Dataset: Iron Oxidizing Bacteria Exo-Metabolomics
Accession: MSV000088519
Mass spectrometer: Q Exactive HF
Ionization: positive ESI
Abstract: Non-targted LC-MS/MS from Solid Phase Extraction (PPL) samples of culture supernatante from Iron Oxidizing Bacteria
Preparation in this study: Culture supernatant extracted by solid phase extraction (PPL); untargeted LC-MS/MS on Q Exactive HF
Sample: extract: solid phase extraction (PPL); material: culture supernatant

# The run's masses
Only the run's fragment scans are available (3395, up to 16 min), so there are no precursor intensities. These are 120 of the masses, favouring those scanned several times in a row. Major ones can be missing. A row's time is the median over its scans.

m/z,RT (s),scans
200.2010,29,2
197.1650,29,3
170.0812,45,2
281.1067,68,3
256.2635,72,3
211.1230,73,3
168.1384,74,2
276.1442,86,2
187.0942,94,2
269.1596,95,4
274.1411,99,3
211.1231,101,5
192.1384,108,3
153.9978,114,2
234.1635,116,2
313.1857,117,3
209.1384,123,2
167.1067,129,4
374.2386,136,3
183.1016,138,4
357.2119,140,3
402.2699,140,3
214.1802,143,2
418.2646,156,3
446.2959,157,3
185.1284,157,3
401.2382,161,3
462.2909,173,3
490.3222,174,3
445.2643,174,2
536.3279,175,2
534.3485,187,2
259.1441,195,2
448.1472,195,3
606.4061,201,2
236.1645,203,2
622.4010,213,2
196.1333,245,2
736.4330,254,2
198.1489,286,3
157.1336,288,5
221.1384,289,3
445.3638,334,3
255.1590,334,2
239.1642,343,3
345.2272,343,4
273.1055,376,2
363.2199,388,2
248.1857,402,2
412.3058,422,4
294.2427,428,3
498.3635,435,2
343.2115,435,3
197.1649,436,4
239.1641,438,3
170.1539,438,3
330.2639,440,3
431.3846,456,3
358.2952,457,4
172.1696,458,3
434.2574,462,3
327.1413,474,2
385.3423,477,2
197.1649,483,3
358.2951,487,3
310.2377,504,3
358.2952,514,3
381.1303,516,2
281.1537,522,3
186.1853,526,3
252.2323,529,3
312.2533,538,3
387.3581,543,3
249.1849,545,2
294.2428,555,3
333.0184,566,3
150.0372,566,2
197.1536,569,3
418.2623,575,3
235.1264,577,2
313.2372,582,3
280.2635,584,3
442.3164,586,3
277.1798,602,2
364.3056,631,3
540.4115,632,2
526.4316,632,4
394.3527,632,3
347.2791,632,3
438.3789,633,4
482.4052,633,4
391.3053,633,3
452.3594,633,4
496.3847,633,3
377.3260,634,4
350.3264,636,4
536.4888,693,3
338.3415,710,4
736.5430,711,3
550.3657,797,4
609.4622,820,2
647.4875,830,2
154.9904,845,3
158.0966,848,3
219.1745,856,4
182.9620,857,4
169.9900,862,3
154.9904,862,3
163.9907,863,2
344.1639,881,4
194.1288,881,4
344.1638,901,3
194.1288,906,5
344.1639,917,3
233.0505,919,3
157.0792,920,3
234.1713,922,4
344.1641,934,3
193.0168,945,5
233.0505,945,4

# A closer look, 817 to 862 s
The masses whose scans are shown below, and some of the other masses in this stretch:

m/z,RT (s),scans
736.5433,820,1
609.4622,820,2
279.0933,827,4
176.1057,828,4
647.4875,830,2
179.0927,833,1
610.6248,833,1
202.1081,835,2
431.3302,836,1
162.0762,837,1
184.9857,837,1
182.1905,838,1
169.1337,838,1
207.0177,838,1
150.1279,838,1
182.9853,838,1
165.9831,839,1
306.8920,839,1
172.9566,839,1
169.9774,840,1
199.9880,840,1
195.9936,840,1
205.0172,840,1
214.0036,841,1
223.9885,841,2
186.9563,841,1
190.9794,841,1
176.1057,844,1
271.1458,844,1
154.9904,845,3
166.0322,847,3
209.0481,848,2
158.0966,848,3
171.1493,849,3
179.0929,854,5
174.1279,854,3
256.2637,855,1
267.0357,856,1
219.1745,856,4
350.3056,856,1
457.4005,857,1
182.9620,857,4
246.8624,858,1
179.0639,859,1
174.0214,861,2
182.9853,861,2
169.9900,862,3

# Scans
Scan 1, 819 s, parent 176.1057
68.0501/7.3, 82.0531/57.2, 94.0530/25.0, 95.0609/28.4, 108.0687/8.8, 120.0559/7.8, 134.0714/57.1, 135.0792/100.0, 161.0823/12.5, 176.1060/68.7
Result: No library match. No confident formula. By mass alone: 161.0823 C8H9N4+, 134.0714 C7H8N3+, 120.0559 C6H6N3+, 68.0501 C4H6N+.

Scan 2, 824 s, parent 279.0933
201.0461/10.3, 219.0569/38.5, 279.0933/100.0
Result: Composition C18H16OP+; not identified further.

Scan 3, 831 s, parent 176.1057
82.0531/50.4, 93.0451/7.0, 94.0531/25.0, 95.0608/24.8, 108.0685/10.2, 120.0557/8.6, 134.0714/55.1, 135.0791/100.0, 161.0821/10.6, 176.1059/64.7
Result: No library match. No confident formula. By mass alone: 134.0714 C7H8N3+, 120.0557 C6H6N3+.

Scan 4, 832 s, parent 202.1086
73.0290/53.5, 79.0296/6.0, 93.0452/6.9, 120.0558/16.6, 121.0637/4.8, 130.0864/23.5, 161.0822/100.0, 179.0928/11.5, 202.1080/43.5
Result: Best ion formula, uncertain: C10H12N5+. This spectrum alone may not be enough to confirm it. Confidence 0.84.
Assigned peaks: 79.0296 C4H3N2+; 93.0452 C5H5N2+; 120.0558 C6H6N3+ (C4H6N2 lost); 161.0822 C8H9N4+ (C2H3N lost); 202.1080 precursor

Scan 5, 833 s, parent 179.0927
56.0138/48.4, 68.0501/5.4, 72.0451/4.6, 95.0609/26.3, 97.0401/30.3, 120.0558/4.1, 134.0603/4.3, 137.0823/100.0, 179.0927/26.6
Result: C8H11N4O+; most likely C8H10N4O as [M+H]+. No structure assigned. Confidence 0.89.
Assigned peaks: 56.0138 C2H2NO+; 68.0501 C4H6N+; 72.0451 C3H6NO+; 95.0609 C5H7N2+ (C3H4N2O lost); 97.0401 C4H5N2O+ (C4H6N2 lost); 120.0558 C6H6N3+ (C2H5NO lost); 137.0823 C6H9N4+ (C2H2O lost); 179.0927 precursor
Ranked candidates for C8H10N4O [M+H]+: 5-methyl-3-[(4-methylpyrazol-1-yl)methyl]-1,2,4-oxadiazole, Cc1cnn(Cc2noc(C)n2)c1: 0.11; 5-methyl-3-[(5-methylpyrazol-1-yl)methyl]-1,2,4-oxadiazole, Cc1nc(Cn2nccc2C)no1: 0.05; 5-methyl-3-[(3-methylpyrazol-1-yl)methyl]-1,2,4-oxadiazole, Cc1ccn(Cc2noc(C)n2)n1: 0.04; none of these: 0.80

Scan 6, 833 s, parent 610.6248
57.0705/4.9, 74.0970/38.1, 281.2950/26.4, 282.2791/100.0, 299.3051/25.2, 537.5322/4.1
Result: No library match. Formula candidates: C38H80N3O2+ 0.62. The first would be C38H79N3O2 as [M+H]+. Under C38H80N3O2+: fragment formulas: 282.2791 C18H36NO+, 281.2950 C18H37N2+, 74.0970 C4H12N+, 57.0705 C4H9+.

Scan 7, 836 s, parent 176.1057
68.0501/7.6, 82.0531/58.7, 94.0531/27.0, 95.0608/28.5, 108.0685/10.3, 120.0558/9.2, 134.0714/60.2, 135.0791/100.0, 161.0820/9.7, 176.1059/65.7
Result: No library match. No confident formula. By mass alone: 134.0714 C7H8N3+, 120.0558 C6H6N3+, 68.0501 C4H6N+.

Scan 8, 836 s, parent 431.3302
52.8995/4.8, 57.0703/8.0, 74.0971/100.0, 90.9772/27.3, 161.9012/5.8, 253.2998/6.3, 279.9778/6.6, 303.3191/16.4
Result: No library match. Formula candidates: C23H47N2O3S+ 0.13. By mass alone: 74.0971 C4H12N+, 57.0703 C4H9+.

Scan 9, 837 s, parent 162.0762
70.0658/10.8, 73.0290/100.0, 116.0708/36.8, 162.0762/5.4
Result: Composition C6H12NO4+; not identified further. Confidence 0.99.
Assigned peaks: 70.0658 C4H8N+ (C2H4O4 lost); 73.0290 C3H5O2+ (C3H7NO2 lost); 116.0708 C5H10NO2+ (CH2O2 lost); 162.0762 precursor

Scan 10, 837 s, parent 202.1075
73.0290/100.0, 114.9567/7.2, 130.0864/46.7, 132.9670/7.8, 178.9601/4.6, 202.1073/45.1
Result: Composition C9H16NO4+; not identified further. Confidence 0.99.
Assigned peaks: 73.0290 C3H5O2+; 130.0864 C6H12NO2+ (C3H4O2 lost); 202.1073 precursor

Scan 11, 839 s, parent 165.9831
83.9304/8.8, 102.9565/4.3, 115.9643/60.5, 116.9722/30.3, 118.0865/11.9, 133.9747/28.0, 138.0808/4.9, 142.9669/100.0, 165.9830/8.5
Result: Likely inorganic or metal-containing ion. Confidence 0.80.

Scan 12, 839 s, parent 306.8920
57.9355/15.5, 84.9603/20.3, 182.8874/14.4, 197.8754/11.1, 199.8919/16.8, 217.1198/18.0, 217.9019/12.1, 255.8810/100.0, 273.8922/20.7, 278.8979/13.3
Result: Likely inorganic or metal-containing ion. Confidence 0.80.

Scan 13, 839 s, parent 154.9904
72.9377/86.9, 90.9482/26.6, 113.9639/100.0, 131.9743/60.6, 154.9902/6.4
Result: Likely inorganic or metal-containing ion. Confidence 0.80.

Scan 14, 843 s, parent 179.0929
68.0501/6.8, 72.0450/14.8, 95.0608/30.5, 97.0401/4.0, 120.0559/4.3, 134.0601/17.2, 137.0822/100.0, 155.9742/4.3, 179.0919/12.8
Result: Composition C8H11N4O+; not identified further. Confidence 1.00.
Assigned peaks: 68.0501 C4H6N+; 72.0450 C3H6NO+; 95.0608 C5H7N2+ (C3H4N2O lost); 97.0401 C4H5N2O+ (C4H6N2 lost); 120.0559 C6H6N3+ (C2H5NO lost); 137.0822 C6H9N4+ (C2H2O lost); 179.0919 precursor

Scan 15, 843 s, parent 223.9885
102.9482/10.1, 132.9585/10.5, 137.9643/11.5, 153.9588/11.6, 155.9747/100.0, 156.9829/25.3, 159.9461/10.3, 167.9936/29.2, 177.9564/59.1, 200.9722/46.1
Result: Likely inorganic or metal-containing ion. Confidence 0.80.

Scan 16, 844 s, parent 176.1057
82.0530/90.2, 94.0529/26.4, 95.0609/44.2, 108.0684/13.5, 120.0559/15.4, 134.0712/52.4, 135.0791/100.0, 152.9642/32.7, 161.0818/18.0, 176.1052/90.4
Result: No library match. No confident formula. By mass alone: 134.0712 C7H8N3+, 120.0559 C6H6N3+.

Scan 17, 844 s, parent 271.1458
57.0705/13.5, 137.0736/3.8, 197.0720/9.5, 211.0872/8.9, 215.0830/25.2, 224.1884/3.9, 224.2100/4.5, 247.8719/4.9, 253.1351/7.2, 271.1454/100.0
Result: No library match. No confident formula. Losses from the precursor: H2O to 253.1351, C4H8 to 215.0830. By mass alone: 57.0705 C4H9+.

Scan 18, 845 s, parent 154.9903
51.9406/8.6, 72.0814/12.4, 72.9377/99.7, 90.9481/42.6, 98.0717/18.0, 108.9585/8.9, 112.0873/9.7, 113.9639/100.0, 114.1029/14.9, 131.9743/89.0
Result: Likely inorganic or metal-containing ion. Confidence 0.80.

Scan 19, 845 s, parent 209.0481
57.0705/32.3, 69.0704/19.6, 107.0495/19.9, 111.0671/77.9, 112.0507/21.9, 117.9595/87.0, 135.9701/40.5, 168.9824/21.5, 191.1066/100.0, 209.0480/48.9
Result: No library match. No confident formula. By mass alone: 111.0671 C4H7N4+, 107.0495 C7H7O+, 69.0704 C5H9+, 57.0705 C4H9+.

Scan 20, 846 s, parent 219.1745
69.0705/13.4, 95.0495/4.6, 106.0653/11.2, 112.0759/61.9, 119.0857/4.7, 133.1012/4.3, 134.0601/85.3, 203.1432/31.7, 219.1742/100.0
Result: Best ion formula, uncertain: C15H23O+. Much of the strong signal is not assigned to this ion.

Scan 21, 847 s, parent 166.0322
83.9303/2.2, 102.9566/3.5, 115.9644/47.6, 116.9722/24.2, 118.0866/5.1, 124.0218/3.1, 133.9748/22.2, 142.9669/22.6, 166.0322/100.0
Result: Likely inorganic or metal-containing ion. Confidence 0.80.

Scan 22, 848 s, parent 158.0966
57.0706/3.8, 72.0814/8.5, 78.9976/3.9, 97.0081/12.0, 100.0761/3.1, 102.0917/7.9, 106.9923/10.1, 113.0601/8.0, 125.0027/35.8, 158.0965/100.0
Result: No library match. No confident formula.

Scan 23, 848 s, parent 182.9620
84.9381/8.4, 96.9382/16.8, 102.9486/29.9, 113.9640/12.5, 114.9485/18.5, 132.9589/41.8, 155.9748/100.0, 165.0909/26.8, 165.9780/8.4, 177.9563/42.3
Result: Likely inorganic or metal-containing ion. Confidence 0.80.

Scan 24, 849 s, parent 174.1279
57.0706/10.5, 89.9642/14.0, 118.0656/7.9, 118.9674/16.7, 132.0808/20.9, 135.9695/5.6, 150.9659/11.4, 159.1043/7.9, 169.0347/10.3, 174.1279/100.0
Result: Tentatively 2,2,4-Trimethyl-1,2-dihydroquinoline, CC1=CC(C)(C)Nc2ccccc21 (C12H15N, [M+H]+).

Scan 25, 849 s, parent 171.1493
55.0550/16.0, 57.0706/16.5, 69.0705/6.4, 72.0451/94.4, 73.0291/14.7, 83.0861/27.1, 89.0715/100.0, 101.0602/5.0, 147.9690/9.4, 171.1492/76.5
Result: C9H19N2O+; most likely C9H18N2O as [M+H]+. No structure assigned. Confidence 0.88.
Assigned peaks: 55.0550 C4H7+; 57.0706 C4H9+; 69.0705 C5H9+; 72.0451 C3H6NO+ (C6H13N lost); 83.0861 C6H11+ (C3H8N2O lost); 89.0715 C3H9N2O+ (C6H10 lost); 171.1492 precursor
Ranked candidates for C9H18N2O [M+H]+: 3-Cyclohexyl-1,1-dimethylurea, CN(C)C(=O)NC1CCCCC1: 0.14; none of these: 0.86

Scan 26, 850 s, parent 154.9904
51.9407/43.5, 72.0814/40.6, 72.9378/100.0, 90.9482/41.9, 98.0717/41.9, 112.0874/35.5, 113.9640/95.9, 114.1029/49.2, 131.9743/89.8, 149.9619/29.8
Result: Reads as iron adduct ion (FeC4H7N2O+). Confidence 0.93.

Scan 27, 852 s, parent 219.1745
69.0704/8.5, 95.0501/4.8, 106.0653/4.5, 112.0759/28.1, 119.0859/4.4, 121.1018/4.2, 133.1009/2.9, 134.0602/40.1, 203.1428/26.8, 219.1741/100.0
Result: Best ion formula, uncertain: C15H23O+.

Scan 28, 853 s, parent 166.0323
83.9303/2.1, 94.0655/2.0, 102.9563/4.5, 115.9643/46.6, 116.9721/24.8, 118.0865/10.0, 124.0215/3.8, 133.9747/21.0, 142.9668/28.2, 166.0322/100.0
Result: Likely inorganic or metal-containing ion. Confidence 0.80.

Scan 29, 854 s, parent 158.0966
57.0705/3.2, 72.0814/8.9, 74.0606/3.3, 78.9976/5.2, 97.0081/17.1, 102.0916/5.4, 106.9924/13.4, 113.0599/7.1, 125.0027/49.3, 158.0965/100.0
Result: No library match. No confident formula. By mass alone: 57.0705 C4H9+.

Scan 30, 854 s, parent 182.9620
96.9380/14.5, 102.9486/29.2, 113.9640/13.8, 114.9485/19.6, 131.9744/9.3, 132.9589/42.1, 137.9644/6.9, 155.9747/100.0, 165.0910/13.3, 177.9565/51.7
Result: Likely inorganic or metal-containing ion. Confidence 0.80.

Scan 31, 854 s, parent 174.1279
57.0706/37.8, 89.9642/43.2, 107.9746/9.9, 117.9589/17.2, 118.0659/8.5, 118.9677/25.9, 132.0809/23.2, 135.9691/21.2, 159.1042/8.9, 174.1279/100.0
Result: C12H16N+; most likely C12H15N as [M+H]+. No structure assigned.

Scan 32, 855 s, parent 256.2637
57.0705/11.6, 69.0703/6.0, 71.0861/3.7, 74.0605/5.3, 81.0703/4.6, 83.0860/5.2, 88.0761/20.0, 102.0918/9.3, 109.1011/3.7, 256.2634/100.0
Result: [M+H]+ of C16H33NO; a weak lead is Palmitamide, CCCCCCCCCCCCCCCC(N)=O or something close to it. Confidence 0.61.
Assigned peaks: 57.0705 C4H9+; 69.0703 C5H9+; 71.0861 C5H11+; 74.0605 C3H8NO+; 81.0703 C6H9+; 83.0860 C6H11+; 88.0761 C4H10NO+; 102.0918 C5H12NO+; 109.1011 C8H13+; 256.2634 precursor

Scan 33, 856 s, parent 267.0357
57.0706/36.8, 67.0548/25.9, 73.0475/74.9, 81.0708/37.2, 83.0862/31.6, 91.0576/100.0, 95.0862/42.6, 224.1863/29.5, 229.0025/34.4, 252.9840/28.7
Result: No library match. No confident formula.

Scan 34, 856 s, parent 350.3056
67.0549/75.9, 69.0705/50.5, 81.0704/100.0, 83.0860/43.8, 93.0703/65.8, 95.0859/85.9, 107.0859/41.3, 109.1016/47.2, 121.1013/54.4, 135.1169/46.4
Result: Composition C22H40NO2+; not identified further. Confidence 1.00.
Assigned peaks: 67.0549 C5H7+; 69.0705 C5H9+; 81.0704 C6H9+; 83.0860 C6H11+; 93.0703 C7H9+; 95.0859 C7H11+; 107.0859 C8H11+; 109.1016 C8H13+; 121.1013 C9H13+; 135.1169 C10H15+

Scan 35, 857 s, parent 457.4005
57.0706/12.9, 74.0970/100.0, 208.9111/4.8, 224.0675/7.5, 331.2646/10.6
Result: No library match. Formula candidates: C26H53N2O4+ 0.20. By mass alone: 74.0970 C4H12N+.

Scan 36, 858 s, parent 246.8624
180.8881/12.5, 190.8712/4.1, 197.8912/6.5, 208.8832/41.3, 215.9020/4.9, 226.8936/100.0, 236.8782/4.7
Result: Likely inorganic or metal-containing ion. Confidence 0.80.

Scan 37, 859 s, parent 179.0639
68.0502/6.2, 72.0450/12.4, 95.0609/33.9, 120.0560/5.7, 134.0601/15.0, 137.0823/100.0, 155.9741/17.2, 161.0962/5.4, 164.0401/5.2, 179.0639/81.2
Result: Best ion formula, uncertain: C9H11N2S+. This spectrum alone may not be enough to confirm it. Much of the strong signal is not assigned to this ion.

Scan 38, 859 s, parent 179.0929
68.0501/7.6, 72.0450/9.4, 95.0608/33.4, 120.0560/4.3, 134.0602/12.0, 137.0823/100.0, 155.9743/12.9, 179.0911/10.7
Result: Best ion formula, uncertain: C8H11N4O+. A better scan would help confirm this. Confidence 0.87.
Assigned peaks: 68.0501 C4H6N+; 72.0450 C3H6NO+; 95.0608 C5H7N2+ (C3H4N2O lost); 120.0560 C6H6N3+ (C2H5NO lost); 137.0823 C6H9N4+ (C2H2O lost); 179.0911 precursor

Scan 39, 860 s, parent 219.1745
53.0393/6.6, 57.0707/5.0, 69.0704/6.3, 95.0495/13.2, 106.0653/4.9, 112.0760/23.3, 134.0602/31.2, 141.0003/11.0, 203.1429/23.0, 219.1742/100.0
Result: Best ion formula, uncertain: C15H23O+.

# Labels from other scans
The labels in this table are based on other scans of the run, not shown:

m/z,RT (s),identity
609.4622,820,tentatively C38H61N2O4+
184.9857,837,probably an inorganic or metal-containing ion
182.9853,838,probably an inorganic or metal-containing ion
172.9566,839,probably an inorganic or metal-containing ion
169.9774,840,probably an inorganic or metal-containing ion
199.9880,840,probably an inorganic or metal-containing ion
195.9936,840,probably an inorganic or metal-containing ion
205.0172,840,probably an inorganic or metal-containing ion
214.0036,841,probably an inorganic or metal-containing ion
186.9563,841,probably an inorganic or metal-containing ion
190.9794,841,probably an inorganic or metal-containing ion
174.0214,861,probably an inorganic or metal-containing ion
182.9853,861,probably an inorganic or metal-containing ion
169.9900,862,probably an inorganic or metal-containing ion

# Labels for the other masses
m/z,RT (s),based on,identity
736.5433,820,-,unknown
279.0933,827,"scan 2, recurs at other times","probably C18H16OP+ (perhaps background, or a peak's tail)"
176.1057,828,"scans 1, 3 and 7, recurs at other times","unknown (perhaps background, or a peak's tail)"
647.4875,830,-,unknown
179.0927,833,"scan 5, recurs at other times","probably C8H10N4O [M+H]+ (perhaps background, or a peak's tail)"
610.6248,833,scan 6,unknown
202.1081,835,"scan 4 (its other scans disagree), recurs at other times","tentatively C10H12N5+ (perhaps background, or a peak's tail)"
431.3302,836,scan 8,unknown
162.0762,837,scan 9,C6H12NO4+
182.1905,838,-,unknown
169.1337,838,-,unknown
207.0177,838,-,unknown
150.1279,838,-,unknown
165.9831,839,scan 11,probably an inorganic or metal-containing ion
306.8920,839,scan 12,probably an inorganic or metal-containing ion
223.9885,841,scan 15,probably an inorganic or metal-containing ion
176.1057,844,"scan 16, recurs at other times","unknown (perhaps background, or a peak's tail)"
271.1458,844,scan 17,unknown
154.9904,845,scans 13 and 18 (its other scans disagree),probably an inorganic or metal-containing ion
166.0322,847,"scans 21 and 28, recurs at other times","probably an inorganic or metal-containing ion (perhaps background, or a peak's tail)"
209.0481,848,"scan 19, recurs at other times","unknown (perhaps background, or a peak's tail)"
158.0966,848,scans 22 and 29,unknown
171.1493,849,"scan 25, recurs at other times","probably C9H18N2O [M+H]+ (perhaps background, or a peak's tail)"
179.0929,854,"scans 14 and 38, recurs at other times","C8H11N4O+ (perhaps background, or a peak's tail)"
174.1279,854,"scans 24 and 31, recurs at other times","tentatively 2,2,4-Trimethyl-1,2-dihydroquinoline, C12H15N [M+H]+, usually a lab contaminant (perhaps background, or a peak's tail)"
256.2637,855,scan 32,"tentatively Palmitamide or an isomer, C16H33NO [M+H]+, usually a lab contaminant"
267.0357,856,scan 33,unknown
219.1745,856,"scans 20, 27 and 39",tentatively C15H23O+ (the spectrum may be mixed)
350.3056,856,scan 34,C22H40NO2+
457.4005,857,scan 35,unknown
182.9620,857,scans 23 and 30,probably an inorganic or metal-containing ion
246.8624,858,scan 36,probably an inorganic or metal-containing ion
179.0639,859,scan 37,tentatively C9H11N2S+ (the spectrum may be mixed)